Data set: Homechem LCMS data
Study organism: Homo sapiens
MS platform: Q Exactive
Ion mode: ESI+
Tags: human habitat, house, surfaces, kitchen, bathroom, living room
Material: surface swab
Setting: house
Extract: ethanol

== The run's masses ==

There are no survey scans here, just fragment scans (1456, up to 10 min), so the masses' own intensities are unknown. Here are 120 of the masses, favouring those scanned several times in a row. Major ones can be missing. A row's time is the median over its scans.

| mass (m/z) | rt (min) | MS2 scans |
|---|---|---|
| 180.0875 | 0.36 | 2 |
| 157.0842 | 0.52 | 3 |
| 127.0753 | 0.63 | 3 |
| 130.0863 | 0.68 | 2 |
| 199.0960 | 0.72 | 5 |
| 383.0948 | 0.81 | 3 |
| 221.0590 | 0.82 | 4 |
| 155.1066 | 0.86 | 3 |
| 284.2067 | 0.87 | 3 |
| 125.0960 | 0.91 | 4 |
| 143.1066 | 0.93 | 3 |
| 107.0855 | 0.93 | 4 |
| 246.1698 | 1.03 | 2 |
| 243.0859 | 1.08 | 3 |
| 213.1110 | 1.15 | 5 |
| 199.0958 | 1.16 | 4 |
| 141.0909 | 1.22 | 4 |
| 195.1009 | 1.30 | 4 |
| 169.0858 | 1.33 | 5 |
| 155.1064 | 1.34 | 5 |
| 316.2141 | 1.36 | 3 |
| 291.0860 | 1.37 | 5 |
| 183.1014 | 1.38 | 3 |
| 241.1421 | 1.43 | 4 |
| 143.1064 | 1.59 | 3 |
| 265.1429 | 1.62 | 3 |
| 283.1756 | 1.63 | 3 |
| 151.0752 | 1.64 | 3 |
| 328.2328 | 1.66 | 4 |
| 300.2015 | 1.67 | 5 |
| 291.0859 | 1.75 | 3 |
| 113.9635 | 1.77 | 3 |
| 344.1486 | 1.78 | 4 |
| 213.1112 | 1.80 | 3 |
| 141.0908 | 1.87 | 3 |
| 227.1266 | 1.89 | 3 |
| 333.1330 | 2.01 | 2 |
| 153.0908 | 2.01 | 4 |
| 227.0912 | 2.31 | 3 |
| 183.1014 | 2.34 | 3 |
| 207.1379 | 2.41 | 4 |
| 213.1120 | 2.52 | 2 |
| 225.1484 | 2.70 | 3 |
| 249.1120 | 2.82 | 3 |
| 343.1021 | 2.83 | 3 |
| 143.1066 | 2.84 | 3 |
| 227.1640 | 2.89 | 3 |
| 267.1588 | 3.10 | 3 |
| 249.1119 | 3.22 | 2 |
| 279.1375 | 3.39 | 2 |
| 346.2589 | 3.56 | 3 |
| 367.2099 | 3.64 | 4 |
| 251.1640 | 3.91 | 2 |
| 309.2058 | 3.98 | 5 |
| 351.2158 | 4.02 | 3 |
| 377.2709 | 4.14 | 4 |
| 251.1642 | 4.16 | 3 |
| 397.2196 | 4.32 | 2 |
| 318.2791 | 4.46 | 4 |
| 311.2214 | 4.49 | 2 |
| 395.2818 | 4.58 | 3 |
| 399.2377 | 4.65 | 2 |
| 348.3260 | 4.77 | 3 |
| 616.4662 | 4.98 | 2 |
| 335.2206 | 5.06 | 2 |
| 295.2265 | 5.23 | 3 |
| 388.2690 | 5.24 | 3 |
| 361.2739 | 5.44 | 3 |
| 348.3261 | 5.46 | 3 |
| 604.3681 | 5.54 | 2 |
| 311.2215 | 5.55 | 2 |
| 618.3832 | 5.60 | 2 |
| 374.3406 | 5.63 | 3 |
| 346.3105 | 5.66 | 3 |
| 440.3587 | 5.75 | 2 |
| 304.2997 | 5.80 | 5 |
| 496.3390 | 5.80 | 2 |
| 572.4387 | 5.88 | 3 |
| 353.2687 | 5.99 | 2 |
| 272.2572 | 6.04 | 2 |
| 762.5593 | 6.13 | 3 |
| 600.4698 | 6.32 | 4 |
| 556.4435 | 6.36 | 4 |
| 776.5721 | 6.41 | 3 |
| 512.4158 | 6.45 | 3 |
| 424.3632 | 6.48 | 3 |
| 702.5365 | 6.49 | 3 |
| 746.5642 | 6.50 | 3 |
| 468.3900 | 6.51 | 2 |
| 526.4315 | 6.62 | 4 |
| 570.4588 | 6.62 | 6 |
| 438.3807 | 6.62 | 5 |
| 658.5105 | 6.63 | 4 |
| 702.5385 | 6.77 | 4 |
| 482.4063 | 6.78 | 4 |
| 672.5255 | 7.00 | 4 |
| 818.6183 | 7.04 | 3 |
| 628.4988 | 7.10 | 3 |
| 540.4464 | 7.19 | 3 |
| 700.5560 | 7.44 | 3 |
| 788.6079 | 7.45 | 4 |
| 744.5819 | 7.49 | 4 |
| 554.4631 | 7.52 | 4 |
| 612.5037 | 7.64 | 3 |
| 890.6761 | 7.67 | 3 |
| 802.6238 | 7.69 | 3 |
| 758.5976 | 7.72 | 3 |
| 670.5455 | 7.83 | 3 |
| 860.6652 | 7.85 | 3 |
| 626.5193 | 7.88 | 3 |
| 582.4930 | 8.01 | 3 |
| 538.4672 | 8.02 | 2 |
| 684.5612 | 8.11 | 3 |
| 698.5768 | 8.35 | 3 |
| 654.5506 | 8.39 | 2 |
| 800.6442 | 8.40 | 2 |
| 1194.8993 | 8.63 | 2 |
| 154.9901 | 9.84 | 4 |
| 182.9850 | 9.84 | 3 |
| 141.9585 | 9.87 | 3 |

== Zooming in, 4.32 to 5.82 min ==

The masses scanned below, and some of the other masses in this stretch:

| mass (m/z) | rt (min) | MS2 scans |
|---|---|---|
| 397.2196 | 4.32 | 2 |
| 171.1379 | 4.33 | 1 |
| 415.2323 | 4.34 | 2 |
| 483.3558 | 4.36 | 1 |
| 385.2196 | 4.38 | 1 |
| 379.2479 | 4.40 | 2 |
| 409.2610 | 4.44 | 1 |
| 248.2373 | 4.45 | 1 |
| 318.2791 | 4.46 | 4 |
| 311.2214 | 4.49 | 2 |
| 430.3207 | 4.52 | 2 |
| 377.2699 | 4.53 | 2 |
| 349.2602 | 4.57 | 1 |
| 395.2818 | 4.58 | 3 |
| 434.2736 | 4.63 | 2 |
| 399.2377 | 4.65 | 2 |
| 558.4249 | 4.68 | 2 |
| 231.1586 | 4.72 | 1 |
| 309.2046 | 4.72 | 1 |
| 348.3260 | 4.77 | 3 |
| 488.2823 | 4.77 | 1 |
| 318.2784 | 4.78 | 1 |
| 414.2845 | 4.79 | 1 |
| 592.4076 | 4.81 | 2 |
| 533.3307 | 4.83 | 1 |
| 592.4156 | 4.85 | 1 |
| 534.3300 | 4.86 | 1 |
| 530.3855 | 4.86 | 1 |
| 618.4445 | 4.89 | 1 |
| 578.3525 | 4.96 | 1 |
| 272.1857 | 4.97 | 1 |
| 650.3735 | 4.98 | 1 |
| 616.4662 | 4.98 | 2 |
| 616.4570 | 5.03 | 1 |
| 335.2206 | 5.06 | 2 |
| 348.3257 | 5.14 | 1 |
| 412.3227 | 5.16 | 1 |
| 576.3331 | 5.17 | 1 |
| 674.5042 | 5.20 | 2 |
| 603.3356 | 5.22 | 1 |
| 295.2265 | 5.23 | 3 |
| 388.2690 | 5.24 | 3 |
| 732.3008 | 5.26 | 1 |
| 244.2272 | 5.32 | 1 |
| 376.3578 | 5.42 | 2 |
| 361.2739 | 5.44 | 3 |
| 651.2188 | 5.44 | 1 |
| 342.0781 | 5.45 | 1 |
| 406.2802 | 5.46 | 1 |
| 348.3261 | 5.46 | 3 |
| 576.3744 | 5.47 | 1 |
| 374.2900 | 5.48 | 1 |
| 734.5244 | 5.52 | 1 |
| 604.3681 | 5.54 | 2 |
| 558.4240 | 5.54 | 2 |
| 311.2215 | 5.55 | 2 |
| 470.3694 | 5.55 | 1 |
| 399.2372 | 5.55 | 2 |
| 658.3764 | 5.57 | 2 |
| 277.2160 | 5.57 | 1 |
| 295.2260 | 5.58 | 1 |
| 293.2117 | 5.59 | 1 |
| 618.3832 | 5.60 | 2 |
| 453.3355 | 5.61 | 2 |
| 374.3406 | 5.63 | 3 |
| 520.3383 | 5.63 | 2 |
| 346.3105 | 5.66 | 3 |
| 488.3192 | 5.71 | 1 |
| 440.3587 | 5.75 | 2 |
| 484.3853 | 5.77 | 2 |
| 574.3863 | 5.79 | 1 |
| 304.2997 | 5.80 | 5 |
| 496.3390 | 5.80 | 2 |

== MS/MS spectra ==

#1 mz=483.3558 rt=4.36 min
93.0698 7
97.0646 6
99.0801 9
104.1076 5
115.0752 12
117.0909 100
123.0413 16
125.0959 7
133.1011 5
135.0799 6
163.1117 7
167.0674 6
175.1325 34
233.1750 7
Fragments with one fitting formula: 163.1117 C11H15O+, 133.1011 C10H13+, 125.0959 C8H13O+, 117.0909 C6H13O2+, 115.0752 C6H11O2+, 97.0646 C6H9O+, 93.0698 C7H9+. Tentative formulas, best first: C23H52N2O6P+, score 0.10.

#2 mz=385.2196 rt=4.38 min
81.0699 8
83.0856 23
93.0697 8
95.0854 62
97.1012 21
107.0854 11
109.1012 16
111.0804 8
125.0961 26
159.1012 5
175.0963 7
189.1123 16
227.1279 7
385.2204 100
Tentative composition C20H33O7+. Another ion of the same compound would help confirm this. Estimated probability 0.75.
Peak formulas, by exact mass:
385.2204 = C20H33O7+ (precursor)
227.1279 = C12H19O4+
189.1123 = C9H17O4+
175.0963 = C8H15O4+
159.1012 = C8H15O3+
125.0961 = C8H13O+
111.0804 = C7H11O+
109.1012 = C8H13+
107.0854 = C8H11+
97.1012 = C7H13+
95.0854 = C7H11+
93.0697 = C7H9+
83.0856 = C6H11+
81.0699 = C6H9+

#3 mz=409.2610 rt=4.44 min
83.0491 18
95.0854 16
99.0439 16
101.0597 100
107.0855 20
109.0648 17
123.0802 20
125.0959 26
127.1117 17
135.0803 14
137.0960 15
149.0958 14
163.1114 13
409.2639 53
Tentative formulas, best first: C20H41O6S+, score 0.88. The first would be C20H40O6S as [M+H]+. Under C20H41O6S+: peaks explained: 163.1114 C11H15O+, 149.0958 C10H13O+, 137.0960 C9H13O+, 135.0803 C9H11O+, 127.1117 C8H15O+, 125.0959 C8H13O+, 123.0802 C8H11O+, 109.0648 C7H9O+, 107.0855 C8H11+, 101.0597 C5H9O2+, 99.0439 C5H7O2+, 95.0854 C7H11+, 83.0491 C5H7O+. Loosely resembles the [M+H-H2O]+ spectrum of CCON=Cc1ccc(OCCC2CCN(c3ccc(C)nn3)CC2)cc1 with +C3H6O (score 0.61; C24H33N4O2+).

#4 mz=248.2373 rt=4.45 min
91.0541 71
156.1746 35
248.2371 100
[M]+ of C17H30N; best candidate, uncertain: Benzyl-dimethyl-octylammonium, CCCCCCCC[N+](C)(C)Cc1ccccc1. Estimated probability 0.64.
Peak formulas, by exact mass:
248.2371 = C17H30N+ (precursor)
156.1746 = C10H22N+ (C7H8 lost)
91.0541 = C7H7+
Structure candidates for C17H30N [M]+, most likely first:
Benzyl-dimethyl-octylammonium, CCCCCCCC[N+](C)(C)Cc1ccccc1 64%
other 36%

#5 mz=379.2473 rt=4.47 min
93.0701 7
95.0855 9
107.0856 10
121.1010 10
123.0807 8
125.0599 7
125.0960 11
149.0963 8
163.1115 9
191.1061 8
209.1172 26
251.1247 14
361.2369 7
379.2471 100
Ion C22H35O5+, likely [M+H]+ of C22H34O5; structure open. Estimated probability 0.83.
Peak formulas, by exact mass:
379.2471 = C22H35O5+ (precursor)
361.2369 = C22H33O4+ (H2O lost)
209.1172 = C12H17O3+
191.1061 = C12H15O2+
163.1115 = C11H15O+
149.0963 = C10H13O+
125.0960 = C8H13O+
125.0599 = C7H9O2+
123.0807 = C8H11O+
121.1010 = C9H13+
107.0856 = C8H11+
95.0855 = C7H11+
93.0701 = C7H9+

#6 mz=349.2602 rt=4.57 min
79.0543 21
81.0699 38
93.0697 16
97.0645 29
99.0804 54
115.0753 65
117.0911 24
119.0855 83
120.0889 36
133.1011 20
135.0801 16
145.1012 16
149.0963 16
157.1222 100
Fragments with one fitting formula: 157.1222 C9H17O2+, 149.0963 C10H13O+, 145.1012 C11H13+, 133.1011 C10H13+, 119.0855 C9H11+, 117.0911 C6H13O2+, 115.0753 C6H11O2+, 99.0804 C6H11O+, 97.0645 C6H9O+, 93.0697 C7H9+, 81.0699 C6H9+, 79.0543 C6H7+. Tentative formulas, best first: C19H33N4O2+, score 0.16.

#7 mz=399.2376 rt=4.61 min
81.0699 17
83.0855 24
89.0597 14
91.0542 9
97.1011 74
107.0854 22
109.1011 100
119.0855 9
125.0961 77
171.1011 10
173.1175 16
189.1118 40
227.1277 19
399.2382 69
Ion C21H35O7+, likely [M+H]+ of C21H34O7; structure open. Estimated probability 0.74.
Peak formulas, by exact mass:
399.2382 = C21H35O7+ (precursor)
227.1277 = C12H19O4+
189.1118 = C9H17O4+
173.1175 = C9H17O3+
171.1011 = C9H15O3+
125.0961 = C8H13O+
119.0855 = C9H11+
109.1011 = C8H13+
107.0854 = C8H11+
97.1011 = C7H13+
91.0542 = C7H7+
89.0597 = C4H9O2+
83.0855 = C6H11+
81.0699 = C6H9+

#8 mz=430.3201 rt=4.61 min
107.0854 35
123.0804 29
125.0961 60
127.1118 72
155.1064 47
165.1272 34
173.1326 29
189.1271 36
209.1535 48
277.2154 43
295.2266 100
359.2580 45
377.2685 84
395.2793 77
Fragments with one fitting formula: 173.1326 C13H17+, 165.1272 C11H17O+, 155.1064 C9H15O2+, 127.1118 C8H15O+, 125.0961 C8H13O+, 123.0804 C8H11O+, 107.0854 C8H11+.

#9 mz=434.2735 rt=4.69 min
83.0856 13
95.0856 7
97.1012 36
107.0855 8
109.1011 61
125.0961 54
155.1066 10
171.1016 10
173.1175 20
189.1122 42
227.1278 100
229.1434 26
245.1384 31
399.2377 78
Ion C21H40NO8+, likely [M+NH4]+ of C21H36O8; structure open. Estimated probability 0.97.
Peak formulas, by exact mass:
399.2377 = C21H35O7+ (H2O + NH3 lost)
245.1384 = C12H21O5+
229.1434 = C12H21O4+
227.1278 = C12H19O4+
189.1122 = C9H17O4+
173.1175 = C9H17O3+
171.1016 = C9H15O3+
155.1066 = C9H15O2+
125.0961 = C8H13O+
109.1011 = C8H13+
107.0855 = C8H11+
97.1012 = C7H13+
95.0856 = C7H11+
83.0856 = C6H11+

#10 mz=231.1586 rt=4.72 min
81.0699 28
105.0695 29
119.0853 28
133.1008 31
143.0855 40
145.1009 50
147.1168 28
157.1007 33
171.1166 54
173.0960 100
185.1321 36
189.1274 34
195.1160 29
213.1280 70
Ion formula C12H23O4+; adduct and structure open. This scan alone may not settle the call.

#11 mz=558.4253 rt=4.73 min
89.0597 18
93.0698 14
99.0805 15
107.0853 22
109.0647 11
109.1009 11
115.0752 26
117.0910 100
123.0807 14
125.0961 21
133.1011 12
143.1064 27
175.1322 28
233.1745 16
Fragments with one fitting formula: 143.1064 C8H15O2+, 133.1011 C10H13+, 125.0961 C8H13O+, 123.0807 C8H11O+, 117.0910 C6H13O2+, 115.0752 C6H11O2+, 109.1009 C8H13+, 109.0647 C7H9O+, 107.0853 C8H11+, 99.0805 C6H11O+, 93.0698 C7H9+, 89.0597 C4H9O2+.

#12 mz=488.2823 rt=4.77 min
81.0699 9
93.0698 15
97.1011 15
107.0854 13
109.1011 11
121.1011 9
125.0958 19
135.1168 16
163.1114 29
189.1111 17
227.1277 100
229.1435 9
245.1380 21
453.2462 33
Precursor loses H2O + NH3 to 453.2462. Fragments with one fitting formula: 135.1168 C10H15+, 125.0958 C8H13O+, 121.1011 C9H13+, 109.1011 C8H13+, 107.0854 C8H11+, 97.1011 C7H13+, 93.0698 C7H9+, 81.0699 C6H9+. Tentative formulas, best first: C22H43NNaO9+, score 0.10.

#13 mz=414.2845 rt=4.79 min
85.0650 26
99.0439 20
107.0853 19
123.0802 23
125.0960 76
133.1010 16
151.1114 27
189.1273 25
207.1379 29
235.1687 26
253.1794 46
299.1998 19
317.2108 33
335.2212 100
Tentative composition C22H40NO6+. This scan alone may not settle the call. Estimated probability 0.71.
Peak formulas, by exact mass:
335.2212 = C20H31O4+
317.2108 = C20H29O3+
299.1998 = C20H27O2+
253.1794 = C15H25O3+
235.1687 = C15H23O2+
207.1379 = C13H19O2+
189.1273 = C13H17O+
151.1114 = C10H15O+
133.1010 = C10H13+
125.0960 = C8H13O+
123.0802 = C8H11O+
107.0853 = C8H11+
99.0439 = C5H7O2+
85.0650 = C5H9O+

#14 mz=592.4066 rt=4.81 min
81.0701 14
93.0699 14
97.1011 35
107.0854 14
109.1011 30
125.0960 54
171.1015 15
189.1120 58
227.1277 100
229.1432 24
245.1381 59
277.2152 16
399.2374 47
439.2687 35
Tentative composition C30H58NO10+. Another ion of the same compound would help confirm this. Estimated probability 0.67.
Peak formulas, by exact mass:
277.2152 = C18H29O2+
245.1381 = C12H21O5+
229.1432 = C12H21O4+
227.1277 = C12H19O4+
189.1120 = C9H17O4+
171.1015 = C9H15O3+
125.0960 = C8H13O+
109.1011 = C8H13+
107.0854 = C8H11+
97.1011 = C7H13+
93.0699 = C7H9+
81.0701 = C6H9+

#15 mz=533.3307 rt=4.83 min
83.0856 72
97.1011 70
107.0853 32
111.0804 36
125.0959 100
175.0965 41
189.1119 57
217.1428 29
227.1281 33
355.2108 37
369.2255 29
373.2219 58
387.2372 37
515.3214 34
Tentative composition C27H49O10+.
Peak formulas, by exact mass:
515.3214 = C27H47O9+ (H2O lost)
387.2372 = C20H35O7+
373.2219 = C19H33O7+
369.2255 = C20H33O6+
355.2108 = C19H31O6+
227.1281 = C12H19O4+
217.1428 = C11H21O4+
189.1119 = C9H17O4+
175.0965 = C8H15O4+
125.0959 = C8H13O+
111.0804 = C7H11O+
107.0853 = C8H11+
97.1011 = C7H13+
83.0856 = C6H11+

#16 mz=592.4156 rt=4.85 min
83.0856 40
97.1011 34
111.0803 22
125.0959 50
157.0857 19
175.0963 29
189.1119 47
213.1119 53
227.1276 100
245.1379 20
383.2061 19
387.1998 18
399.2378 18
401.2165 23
Fragments with one fitting formula: 157.0857 C8H13O3+, 125.0959 C8H13O+, 111.0803 C7H11O+, 97.1011 C7H13+, 83.0856 C6H11+.

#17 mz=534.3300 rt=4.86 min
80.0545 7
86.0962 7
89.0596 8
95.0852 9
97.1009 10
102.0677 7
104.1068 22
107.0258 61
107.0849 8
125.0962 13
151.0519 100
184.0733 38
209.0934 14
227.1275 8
Fragments with one fitting formula: 125.0962 C8H13O+, 107.0849 C8H11+, 104.1068 C5H14NO+, 97.1009 C7H13+, 95.0852 C7H11+, 89.0596 C4H9O2+, 86.0962 C5H12N+.

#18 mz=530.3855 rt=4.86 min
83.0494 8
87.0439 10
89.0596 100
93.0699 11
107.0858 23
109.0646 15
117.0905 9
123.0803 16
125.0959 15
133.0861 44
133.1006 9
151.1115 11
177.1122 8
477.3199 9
Fragments with one fitting formula: 151.1115 C10H15O+, 133.1006 C10H13+, 133.0861 C6H13O3+, 125.0959 C8H13O+, 123.0803 C8H11O+, 109.0646 C7H9O+, 107.0858 C8H11+, 93.0699 C7H9+, 89.0596 C4H9O2+, 87.0439 C4H7O2+, 83.0494 C5H7O+.

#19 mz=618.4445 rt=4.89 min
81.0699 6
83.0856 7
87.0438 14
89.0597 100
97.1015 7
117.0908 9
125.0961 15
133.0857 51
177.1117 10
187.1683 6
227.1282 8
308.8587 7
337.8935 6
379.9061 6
Ion C29H64NO12+, likely [M+NH4]+ of C29H60O12; structure open. Estimated probability 0.73.
Peak formulas, by exact mass:
227.1282 = C12H19O4+
187.1683 = C11H23O2+
177.1117 = C8H17O4+
133.0857 = C6H13O3+
125.0961 = C8H13O+
117.0908 = C6H13O2+
97.1015 = C7H13+
89.0597 = C4H9O2+
87.0438 = C4H7O2+
83.0856 = C6H11+
81.0699 = C6H9+
Structure candidates for C29H60O12 [M+NH4]+, most likely first:
CC(CO)OCC(C)OCC(C)OCC(C)OCC(C)OCC(C)OCC(C)OCCOCCOCCOCCO (in silico) 9%
CC(O)COC(C)COC(C)COC(C)COC(C)COC(C)COC(C)COCCOCCOCCOCCO (in silico) 3%
CCCCCCCOCCOCCOCCOCCOCCOCCOCCOCCOCCOCCOCCO 3%
other 85%

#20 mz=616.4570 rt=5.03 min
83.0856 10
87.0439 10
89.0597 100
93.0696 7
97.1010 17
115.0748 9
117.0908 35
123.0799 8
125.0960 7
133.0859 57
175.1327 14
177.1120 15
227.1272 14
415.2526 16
Fragments with one fitting formula: 133.0859 C6H13O3+, 125.0960 C8H13O+, 117.0908 C6H13O2+, 97.1010 C7H13+, 93.0696 C7H9+, 89.0597 C4H9O2+, 87.0439 C4H7O2+, 83.0856 C6H11+.

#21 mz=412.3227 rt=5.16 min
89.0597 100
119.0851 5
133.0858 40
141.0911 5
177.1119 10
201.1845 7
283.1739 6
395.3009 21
Fragments with one fitting formula: 133.0858 C6H13O3+, 89.0597 C4H9O2+.

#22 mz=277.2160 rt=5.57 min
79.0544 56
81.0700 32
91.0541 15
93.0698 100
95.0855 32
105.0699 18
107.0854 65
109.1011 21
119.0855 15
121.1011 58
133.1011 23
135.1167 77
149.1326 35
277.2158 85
Ion formula C18H29O2+; adduct and structure open. Estimated probability 1.00.
Peak formulas, by exact mass:
277.2158 = C18H29O2+ (precursor)
149.1326 = C11H17+
135.1167 = C10H15+
133.1011 = C10H13+
121.1011 = C9H13+
119.0855 = C9H11+
109.1011 = C8H13+
107.0854 = C8H11+
105.0699 = C8H9+
95.0855 = C7H11+
93.0698 = C7H9+
91.0541 = C7H7+
81.0700 = C6H9+
79.0544 = C6H7+

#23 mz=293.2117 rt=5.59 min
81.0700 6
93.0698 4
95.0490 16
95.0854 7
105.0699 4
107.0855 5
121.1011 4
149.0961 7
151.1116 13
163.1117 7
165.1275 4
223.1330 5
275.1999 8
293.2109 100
Ion formula C18H29O3+; adduct and structure open. Estimated probability 1.00.
Peak formulas, by exact mass:
293.2109 = C18H29O3+ (precursor)
275.1999 = C18H27O2+ (H2O lost)
223.1330 = C13H19O3+ (C5H10 lost)
165.1275 = C11H17O+
163.1117 = C11H15O+
151.1116 = C10H15O+
149.0961 = C10H13O+
121.1011 = C9H13+
107.0855 = C8H11+
105.0699 = C8H9+
95.0854 = C7H11+
95.0490 = C6H7O+
93.0698 = C7H9+
81.0700 = C6H9+

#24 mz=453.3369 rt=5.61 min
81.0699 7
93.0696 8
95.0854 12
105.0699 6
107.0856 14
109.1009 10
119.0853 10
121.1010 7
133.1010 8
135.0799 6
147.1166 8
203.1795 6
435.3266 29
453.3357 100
Ion formula C30H45O3+; adduct and structure open. Estimated probability 1.00.
Peak formulas, by exact mass:
453.3357 = C30H45O3+ (precursor)
435.3266 = C30H43O2+ (H2O lost)
203.1795 = C15H23+
147.1166 = C11H15+
135.0799 = C9H11O+
133.1010 = C10H13+
121.1010 = C9H13+
119.0853 = C9H11+
109.1009 = C8H13+
107.0856 = C8H11+
105.0699 = C8H9+
95.0854 = C7H11+
93.0696 = C7H9+
81.0699 = C6H9+

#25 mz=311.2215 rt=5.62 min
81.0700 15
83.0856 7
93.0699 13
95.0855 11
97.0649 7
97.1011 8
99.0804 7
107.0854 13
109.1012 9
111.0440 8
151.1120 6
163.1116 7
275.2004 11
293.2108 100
Ion formula C18H31O4+; adduct and structure open. Estimated probability 1.00.
Peak formulas, by exact mass:
293.2108 = C18H29O3+ (H2O lost)
275.2004 = C18H27O2+ (2 H2O lost)
163.1116 = C11H15O+
151.1120 = C10H15O+
111.0440 = C6H7O2+
109.1012 = C8H13+
107.0854 = C8H11+
99.0804 = C6H11O+
97.1011 = C7H13+
97.0649 = C6H9O+
95.0855 = C7H11+
93.0699 = C7H9+
83.0856 = C6H11+
81.0700 = C6H9+

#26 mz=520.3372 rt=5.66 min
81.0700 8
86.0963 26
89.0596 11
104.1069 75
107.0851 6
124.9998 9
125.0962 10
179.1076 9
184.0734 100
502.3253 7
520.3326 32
Lipid: LPC 18:2 (C26H50NO7P, [M+H]+). Double-bond position and branching are not determined.
Peak formulas, by exact mass:
184.0734 = C5H15NO4P+
125.0962 = C8H13O+
124.9998 = C2H6O4P+
107.0851 = C8H11+
104.1069 = C5H14NO+
86.0963 = C5H12N+
81.0700 = C6H9+

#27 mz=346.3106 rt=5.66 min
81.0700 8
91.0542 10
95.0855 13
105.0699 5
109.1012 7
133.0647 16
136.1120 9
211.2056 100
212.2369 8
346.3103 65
Tentative composition C23H40NO+. Estimated probability 0.53.
Peak formulas, by exact mass:
346.3103 = C23H40NO+ (precursor)
212.2369 = C14H30N+
211.2056 = C14H27O+
136.1120 = C9H14N+
133.0647 = C9H9O+
109.1012 = C8H13+
105.0699 = C8H9+
95.0855 = C7H11+
91.0542 = C7H7+
81.0700 = C6H9+

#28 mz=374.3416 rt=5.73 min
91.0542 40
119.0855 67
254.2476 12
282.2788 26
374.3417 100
Ion C25H44NO+, likely [M+H]+ of C25H43NO; structure open. Estimated probability 0.80.
Peak formulas, by exact mass:
374.3417 = C25H44NO+ (precursor)
282.2788 = C18H36NO+ (C7H8 lost)
254.2476 = C16H32NO+
119.0855 = C9H11+
91.0542 = C7H7+
Structure candidates for C25H43NO [M+H]+, most likely first:
CCCCCCCCCCCCCCCC(=O)NC(C)Cc1ccccc1 (in silico) 18%
CCCCCCCCCCCCCCCC(=O)NCC(C)c1ccccc1 (in silico) 3%
other 79%

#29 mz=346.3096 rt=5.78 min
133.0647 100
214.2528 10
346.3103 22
Ion formula C23H40NO+; adduct and structure open. Estimated probability 0.99.
Peak formulas, by exact mass:
346.3103 = C23H40NO+ (precursor)
214.2528 = C14H32N+
133.0647 = C9H9O+

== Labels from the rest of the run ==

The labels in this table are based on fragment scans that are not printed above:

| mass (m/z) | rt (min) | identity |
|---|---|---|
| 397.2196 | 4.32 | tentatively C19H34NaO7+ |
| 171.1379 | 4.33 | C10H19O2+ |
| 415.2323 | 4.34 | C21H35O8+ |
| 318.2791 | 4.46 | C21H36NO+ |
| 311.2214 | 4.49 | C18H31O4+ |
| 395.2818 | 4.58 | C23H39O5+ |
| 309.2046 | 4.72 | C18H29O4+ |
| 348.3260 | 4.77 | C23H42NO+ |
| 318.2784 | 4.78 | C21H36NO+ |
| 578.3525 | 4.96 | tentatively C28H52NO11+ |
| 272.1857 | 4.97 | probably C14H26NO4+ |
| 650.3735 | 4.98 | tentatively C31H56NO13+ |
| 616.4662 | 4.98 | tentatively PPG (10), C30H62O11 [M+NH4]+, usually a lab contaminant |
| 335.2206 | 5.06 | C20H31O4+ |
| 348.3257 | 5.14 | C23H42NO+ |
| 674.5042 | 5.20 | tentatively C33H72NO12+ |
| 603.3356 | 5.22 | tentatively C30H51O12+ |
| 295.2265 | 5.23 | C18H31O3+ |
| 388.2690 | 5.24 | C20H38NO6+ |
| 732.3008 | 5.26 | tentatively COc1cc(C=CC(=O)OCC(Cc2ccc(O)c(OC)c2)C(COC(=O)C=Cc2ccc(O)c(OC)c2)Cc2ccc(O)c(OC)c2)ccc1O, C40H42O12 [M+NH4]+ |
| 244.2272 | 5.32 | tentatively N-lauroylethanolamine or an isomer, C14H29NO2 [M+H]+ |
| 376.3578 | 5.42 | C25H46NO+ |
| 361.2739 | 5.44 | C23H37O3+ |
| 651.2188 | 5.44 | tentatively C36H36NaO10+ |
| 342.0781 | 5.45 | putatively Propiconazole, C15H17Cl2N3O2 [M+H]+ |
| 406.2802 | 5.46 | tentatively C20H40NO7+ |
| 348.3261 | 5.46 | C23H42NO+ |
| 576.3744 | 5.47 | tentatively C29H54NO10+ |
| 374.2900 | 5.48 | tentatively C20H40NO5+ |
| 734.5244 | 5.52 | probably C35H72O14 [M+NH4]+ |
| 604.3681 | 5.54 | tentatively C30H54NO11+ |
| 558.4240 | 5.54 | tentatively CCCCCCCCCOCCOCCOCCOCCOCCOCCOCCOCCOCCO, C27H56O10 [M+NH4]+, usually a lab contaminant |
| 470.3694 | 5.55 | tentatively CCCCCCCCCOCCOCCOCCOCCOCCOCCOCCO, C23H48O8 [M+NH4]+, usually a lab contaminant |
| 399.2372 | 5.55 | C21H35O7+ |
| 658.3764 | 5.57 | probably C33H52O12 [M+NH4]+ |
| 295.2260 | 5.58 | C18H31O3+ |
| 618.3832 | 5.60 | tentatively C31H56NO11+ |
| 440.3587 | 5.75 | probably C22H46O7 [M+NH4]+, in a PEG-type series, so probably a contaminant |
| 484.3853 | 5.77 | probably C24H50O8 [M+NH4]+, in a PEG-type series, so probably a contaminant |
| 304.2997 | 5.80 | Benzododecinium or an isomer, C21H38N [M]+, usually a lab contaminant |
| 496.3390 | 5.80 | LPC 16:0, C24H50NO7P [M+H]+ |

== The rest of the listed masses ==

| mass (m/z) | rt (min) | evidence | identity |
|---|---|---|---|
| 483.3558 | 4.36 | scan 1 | not assigned |
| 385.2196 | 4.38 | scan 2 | tentatively C20H33O7+ |
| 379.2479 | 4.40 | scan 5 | probably C22H34O5 [M+H]+ |
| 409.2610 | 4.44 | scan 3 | not assigned |
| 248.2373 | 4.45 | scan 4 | tentatively Benzyl-dimethyl-octylammonium, C17H30N [M]+, usually a lab contaminant |
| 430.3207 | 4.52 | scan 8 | not assigned |
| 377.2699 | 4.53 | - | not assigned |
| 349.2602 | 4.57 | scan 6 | not assigned |
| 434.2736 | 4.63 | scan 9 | probably C21H36O8 [M+NH4]+ |
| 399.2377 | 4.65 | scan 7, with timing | probably [M+H-H2O]+ of the molecule that gives 434.2736 (C21H36O8) |
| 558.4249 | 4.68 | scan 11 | not assigned |
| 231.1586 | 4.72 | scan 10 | probably C12H23O4+ |
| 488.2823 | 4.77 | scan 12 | not assigned |
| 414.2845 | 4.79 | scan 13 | tentatively C22H40NO6+ |
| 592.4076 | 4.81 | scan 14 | tentatively C30H58NO10+ |
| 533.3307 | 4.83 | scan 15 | tentatively C27H49O10+ |
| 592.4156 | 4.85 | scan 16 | not assigned |
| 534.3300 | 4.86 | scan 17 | not assigned |
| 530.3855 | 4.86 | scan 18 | not assigned |
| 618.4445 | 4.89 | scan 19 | probably C29H60O12 [M+NH4]+ |
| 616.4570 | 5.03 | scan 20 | not assigned |
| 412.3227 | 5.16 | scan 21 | not assigned |
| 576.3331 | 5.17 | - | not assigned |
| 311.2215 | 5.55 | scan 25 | C18H31O4+ |
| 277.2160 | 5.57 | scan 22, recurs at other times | C18H29O2+ (perhaps background, or a peak's tail) |
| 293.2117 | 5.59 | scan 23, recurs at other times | C18H29O3+ (perhaps background, or a peak's tail) |
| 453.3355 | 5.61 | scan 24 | C30H45O3+ |
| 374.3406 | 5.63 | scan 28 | probably C25H43NO [M+H]+ |
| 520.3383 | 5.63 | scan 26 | LPC 18:2, C26H50NO7P [M+H]+ |
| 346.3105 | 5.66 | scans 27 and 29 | tentatively C23H40NO+ |
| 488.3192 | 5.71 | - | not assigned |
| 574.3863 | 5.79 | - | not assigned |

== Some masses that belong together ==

- At 4.63 min, 2 masses probably come from one molecule, C21H36O8: 434.2736 [M+NH4]+ and 399.2377 [M+H-H2O]+.